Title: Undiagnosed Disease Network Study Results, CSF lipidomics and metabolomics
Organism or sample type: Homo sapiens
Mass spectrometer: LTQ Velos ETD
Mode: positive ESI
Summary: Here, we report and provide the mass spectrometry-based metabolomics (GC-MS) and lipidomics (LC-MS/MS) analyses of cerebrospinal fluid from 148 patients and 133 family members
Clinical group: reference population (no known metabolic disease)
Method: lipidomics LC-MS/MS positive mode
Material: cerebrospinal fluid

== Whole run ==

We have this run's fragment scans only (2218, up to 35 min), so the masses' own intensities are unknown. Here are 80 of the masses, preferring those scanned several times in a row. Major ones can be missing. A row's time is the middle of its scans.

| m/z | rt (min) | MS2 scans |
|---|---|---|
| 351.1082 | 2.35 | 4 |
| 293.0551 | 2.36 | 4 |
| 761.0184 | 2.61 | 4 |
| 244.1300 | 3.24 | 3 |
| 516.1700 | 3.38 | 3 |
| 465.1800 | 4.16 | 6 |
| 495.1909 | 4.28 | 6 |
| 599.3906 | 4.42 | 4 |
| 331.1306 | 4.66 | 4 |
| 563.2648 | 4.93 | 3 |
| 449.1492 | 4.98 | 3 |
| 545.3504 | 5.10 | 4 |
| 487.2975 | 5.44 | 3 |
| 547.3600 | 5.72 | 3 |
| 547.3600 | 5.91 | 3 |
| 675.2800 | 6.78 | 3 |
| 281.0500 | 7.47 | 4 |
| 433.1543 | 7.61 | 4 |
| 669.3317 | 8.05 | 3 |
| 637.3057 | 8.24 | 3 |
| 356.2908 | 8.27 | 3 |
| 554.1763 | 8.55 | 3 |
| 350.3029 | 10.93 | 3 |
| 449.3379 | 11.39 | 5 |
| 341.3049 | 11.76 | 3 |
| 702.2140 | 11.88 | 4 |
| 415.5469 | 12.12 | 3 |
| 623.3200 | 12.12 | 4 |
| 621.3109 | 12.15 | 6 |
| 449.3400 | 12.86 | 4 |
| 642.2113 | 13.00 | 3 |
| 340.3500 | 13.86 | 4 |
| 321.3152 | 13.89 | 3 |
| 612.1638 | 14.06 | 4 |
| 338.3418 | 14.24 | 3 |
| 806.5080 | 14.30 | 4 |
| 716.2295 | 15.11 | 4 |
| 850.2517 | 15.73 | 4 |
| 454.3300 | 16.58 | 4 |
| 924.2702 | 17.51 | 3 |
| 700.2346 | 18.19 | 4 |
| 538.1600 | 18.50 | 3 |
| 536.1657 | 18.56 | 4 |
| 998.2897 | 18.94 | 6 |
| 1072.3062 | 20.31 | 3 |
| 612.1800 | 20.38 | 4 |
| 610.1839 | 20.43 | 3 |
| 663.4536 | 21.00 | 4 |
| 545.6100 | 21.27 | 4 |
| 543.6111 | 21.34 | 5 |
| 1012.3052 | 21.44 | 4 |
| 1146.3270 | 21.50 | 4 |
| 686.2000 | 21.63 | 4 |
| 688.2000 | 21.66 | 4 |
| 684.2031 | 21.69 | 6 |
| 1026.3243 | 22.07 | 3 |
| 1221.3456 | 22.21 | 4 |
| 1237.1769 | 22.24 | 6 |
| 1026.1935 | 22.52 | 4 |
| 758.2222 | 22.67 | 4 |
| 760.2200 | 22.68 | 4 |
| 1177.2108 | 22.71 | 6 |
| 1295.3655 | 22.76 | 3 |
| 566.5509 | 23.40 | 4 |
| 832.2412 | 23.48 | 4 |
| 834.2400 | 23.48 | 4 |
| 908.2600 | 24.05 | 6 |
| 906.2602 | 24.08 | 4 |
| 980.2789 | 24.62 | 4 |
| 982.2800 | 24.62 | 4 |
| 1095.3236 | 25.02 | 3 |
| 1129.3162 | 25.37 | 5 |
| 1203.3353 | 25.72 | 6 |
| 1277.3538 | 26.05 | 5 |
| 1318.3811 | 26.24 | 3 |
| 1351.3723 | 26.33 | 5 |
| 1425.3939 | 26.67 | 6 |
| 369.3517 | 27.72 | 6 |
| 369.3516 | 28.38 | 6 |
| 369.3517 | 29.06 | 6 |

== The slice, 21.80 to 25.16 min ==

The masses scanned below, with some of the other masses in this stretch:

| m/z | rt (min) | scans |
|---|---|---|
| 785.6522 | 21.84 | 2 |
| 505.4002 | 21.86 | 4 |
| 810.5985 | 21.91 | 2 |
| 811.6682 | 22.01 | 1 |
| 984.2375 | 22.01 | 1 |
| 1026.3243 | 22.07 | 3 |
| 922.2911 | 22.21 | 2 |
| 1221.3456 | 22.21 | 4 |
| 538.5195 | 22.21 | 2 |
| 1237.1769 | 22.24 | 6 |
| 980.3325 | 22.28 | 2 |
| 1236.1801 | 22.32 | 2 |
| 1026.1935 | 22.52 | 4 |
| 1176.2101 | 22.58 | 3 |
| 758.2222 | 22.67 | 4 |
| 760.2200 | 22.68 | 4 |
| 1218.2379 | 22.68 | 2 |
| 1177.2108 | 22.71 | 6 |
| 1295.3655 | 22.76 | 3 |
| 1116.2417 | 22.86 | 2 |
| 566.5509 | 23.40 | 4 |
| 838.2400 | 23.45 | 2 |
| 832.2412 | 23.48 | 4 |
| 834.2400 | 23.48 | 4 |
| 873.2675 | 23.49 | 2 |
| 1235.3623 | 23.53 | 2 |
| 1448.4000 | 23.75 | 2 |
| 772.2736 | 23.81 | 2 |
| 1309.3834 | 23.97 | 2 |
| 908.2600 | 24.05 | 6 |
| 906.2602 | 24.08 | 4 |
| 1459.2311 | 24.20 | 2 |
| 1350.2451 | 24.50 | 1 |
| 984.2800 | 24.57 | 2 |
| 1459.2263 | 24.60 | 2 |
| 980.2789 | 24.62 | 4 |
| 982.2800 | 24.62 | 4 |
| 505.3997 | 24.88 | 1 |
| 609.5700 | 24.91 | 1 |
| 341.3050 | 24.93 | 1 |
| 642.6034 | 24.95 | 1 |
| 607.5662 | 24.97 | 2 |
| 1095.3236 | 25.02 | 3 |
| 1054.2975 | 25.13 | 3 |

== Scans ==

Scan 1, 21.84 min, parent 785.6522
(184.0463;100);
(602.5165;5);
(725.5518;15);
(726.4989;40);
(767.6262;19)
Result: Ion formula probably C45H90N2O6P+. This scan alone may not settle the call.

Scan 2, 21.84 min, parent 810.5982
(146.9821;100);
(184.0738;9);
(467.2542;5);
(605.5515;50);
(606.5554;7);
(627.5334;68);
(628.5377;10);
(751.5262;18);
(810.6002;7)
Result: Ion formula C44H86NNaO8P+; adduct and structure open. This scan alone may not settle the call. Estimated probability 0.92.
Peak formulas, by exact mass: 146.9821 C2H5NaO4P+; 467.2542 C23H41NaO6P+; 751.5262 C41H77NaO8P+ (C3H9N lost); 810.6002 C44H86NNaO8P+ (precursor)

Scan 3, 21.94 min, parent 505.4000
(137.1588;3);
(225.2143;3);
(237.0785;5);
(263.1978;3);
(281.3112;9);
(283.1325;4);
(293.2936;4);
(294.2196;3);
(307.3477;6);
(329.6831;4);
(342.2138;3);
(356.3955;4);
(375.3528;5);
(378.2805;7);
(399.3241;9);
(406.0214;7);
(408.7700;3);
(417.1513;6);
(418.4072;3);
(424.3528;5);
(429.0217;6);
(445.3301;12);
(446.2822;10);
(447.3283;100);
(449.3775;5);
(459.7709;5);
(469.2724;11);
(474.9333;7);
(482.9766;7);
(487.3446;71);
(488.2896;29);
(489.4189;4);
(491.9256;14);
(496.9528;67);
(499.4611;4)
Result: Ion formula probably C30H53N2O4+. This scan alone may not settle the call. Much of the strong signal is not assigned to this ion.

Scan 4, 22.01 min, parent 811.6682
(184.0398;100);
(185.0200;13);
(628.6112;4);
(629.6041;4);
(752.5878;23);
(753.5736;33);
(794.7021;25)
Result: Likely formula C47H91N2O6P ([M+H]+, ion C47H92N2O6P+). This scan alone may not settle the call. Estimated probability 0.76.
Peak formulas, by exact mass: 184.0398 C11H6NO2+

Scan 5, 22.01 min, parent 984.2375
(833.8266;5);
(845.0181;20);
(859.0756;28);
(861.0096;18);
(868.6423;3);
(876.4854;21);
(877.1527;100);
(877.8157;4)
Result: Reads as siloxane background ion. This scan alone may not settle the call. Estimated probability 0.93.

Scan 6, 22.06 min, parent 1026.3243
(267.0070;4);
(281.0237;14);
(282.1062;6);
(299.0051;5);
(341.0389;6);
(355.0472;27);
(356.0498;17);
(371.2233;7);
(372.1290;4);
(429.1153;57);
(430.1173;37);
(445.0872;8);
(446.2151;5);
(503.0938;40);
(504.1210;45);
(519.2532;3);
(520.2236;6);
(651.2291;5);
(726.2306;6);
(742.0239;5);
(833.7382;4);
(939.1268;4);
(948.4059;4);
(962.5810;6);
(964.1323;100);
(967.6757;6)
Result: Reads as siloxane background ion. This scan alone may not settle the call. Estimated probability 0.93.

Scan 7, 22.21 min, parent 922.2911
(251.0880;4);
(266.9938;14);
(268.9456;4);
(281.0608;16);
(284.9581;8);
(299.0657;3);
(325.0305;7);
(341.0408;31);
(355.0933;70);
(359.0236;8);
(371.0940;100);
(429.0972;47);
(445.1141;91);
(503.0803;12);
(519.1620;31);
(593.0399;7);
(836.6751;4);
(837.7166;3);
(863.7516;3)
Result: Reads as siloxane background ion. This scan alone may not settle the call. Estimated probability 0.93.

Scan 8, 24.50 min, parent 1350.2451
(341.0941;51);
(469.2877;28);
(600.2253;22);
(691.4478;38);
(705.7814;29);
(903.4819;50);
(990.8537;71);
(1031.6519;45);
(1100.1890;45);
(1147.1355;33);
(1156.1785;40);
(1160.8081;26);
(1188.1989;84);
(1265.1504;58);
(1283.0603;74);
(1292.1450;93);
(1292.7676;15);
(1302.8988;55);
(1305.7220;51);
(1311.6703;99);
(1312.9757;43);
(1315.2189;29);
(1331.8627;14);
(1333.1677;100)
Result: Precursor loses H2O + NH3 to 1315.2189, C6H10O5 to 1188.1989.

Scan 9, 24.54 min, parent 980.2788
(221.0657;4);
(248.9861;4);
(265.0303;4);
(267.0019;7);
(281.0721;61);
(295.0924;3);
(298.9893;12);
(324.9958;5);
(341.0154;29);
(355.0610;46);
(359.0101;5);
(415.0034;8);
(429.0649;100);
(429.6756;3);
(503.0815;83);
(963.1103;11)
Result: Reads as siloxane background ion. This scan alone may not settle the call. Estimated probability 0.93.

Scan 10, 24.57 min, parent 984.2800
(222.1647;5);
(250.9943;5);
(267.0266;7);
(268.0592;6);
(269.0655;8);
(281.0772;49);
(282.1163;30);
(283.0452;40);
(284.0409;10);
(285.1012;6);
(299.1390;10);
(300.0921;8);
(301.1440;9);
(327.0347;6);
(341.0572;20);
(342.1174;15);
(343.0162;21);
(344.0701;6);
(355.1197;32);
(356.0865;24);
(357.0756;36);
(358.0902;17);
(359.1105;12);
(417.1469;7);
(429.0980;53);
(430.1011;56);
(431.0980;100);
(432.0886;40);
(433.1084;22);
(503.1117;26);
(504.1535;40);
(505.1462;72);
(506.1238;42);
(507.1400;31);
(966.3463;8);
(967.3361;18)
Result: Reads as siloxane background ion. This scan alone may not settle the call. Estimated probability 0.93.

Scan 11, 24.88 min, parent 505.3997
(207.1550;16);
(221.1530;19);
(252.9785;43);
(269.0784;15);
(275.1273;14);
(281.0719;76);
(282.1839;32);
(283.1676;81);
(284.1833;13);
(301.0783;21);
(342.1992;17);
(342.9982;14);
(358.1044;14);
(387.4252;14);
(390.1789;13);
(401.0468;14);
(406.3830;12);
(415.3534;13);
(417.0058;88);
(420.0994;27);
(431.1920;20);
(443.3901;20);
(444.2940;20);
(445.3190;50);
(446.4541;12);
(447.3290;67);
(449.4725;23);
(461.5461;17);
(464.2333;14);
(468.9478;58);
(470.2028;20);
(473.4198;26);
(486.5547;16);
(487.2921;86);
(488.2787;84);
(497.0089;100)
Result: Ion formula probably C30H53N2O4+. This scan alone may not settle the call.

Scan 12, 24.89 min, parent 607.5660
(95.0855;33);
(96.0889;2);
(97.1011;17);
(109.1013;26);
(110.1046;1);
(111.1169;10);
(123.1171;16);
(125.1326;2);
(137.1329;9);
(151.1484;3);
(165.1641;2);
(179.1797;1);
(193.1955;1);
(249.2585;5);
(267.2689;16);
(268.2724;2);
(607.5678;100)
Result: Ion formula C39H75O4+; adduct and structure open. Estimated probability 1.00.
Peak formulas, by exact mass: 95.0855 C7H11+; 97.1011 C7H13+; 109.1013 C8H13+; 111.1169 C8H15+; 123.1171 C9H15+; 125.1326 C9H17+; 137.1329 C10H17+; 151.1484 C11H19+; 165.1641 C12H21+; 249.2585 C18H33+; 267.2689 C18H35O+; 607.5678 C39H75O4+ (precursor)

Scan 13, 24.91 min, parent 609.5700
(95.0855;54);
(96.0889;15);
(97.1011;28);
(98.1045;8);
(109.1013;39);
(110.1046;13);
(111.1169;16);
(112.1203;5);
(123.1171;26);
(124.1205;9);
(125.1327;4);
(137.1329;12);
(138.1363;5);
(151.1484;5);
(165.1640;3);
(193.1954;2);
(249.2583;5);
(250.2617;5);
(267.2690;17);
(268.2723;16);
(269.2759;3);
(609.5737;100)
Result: Ion formula probably C39H75O4+. The selected precursor is its M+2 isotope peak. Estimated probability 0.54.

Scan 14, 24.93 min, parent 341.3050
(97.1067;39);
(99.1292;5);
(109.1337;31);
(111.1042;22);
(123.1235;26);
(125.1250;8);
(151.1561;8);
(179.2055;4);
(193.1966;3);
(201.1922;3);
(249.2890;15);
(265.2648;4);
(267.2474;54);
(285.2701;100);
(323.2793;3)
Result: Ion formula probably C21H41O3+. This scan alone may not settle the call.

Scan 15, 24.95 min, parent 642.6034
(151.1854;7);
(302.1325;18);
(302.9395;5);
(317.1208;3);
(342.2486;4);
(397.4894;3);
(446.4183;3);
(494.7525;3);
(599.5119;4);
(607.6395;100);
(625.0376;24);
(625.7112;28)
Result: Ion formula probably C39H80NO5+. This scan alone may not settle the call.

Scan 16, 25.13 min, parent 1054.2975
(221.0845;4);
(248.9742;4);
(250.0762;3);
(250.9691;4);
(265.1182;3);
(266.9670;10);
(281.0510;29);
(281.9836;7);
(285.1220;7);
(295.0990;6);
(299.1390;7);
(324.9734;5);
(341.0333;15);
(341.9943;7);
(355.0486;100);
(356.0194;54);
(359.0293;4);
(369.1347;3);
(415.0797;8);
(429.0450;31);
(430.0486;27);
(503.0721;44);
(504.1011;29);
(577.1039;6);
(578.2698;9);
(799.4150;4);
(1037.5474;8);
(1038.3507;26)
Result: Reads as siloxane background ion. This scan alone may not settle the call. Estimated probability 0.93.

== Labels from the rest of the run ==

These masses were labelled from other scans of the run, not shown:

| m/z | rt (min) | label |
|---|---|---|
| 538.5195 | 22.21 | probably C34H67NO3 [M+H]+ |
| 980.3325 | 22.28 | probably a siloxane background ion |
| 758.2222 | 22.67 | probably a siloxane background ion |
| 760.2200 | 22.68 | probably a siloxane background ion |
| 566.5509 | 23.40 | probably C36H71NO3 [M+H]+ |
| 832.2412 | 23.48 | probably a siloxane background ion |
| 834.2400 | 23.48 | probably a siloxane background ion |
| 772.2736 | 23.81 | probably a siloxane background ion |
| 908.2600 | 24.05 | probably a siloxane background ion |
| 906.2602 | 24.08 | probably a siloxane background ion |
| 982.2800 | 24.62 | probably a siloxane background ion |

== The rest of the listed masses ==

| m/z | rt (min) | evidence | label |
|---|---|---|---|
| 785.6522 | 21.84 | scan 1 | tentatively C45H90N2O6P+ |
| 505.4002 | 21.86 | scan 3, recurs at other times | tentatively C30H53N2O4+ (the spectrum may be mixed) (perhaps background, or a peak's tail) |
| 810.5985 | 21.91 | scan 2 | probably C44H86NNaO8P+ |
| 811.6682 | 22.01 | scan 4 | probably C47H91N2O6P [M+H]+ |
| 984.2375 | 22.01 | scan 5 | probably a siloxane background ion |
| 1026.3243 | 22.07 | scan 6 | probably a siloxane background ion |
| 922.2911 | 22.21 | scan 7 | probably a siloxane background ion |
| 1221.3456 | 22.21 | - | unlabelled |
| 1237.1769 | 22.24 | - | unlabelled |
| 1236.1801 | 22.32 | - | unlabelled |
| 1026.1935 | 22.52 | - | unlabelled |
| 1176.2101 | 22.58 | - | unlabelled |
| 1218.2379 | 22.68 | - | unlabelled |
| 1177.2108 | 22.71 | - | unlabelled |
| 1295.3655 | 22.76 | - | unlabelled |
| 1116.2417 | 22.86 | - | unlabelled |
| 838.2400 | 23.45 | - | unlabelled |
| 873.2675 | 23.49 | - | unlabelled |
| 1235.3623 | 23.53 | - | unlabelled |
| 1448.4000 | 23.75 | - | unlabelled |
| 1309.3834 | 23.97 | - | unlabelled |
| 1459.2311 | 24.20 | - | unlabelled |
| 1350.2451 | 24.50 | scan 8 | unlabelled |
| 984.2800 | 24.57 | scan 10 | probably a siloxane background ion |
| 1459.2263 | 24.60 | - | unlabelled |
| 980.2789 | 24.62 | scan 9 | probably a siloxane background ion |
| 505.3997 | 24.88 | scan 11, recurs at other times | tentatively C30H53N2O4+ (perhaps background, or a peak's tail) |
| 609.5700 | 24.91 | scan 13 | perhaps an isotope peak of C39H75O4+ |
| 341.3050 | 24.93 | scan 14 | tentatively C21H41O3+ |
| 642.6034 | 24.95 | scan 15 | tentatively C39H80NO5+ |
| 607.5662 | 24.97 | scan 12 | C39H75O4+ |
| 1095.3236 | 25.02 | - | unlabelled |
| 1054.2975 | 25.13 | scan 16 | probably a siloxane background ion |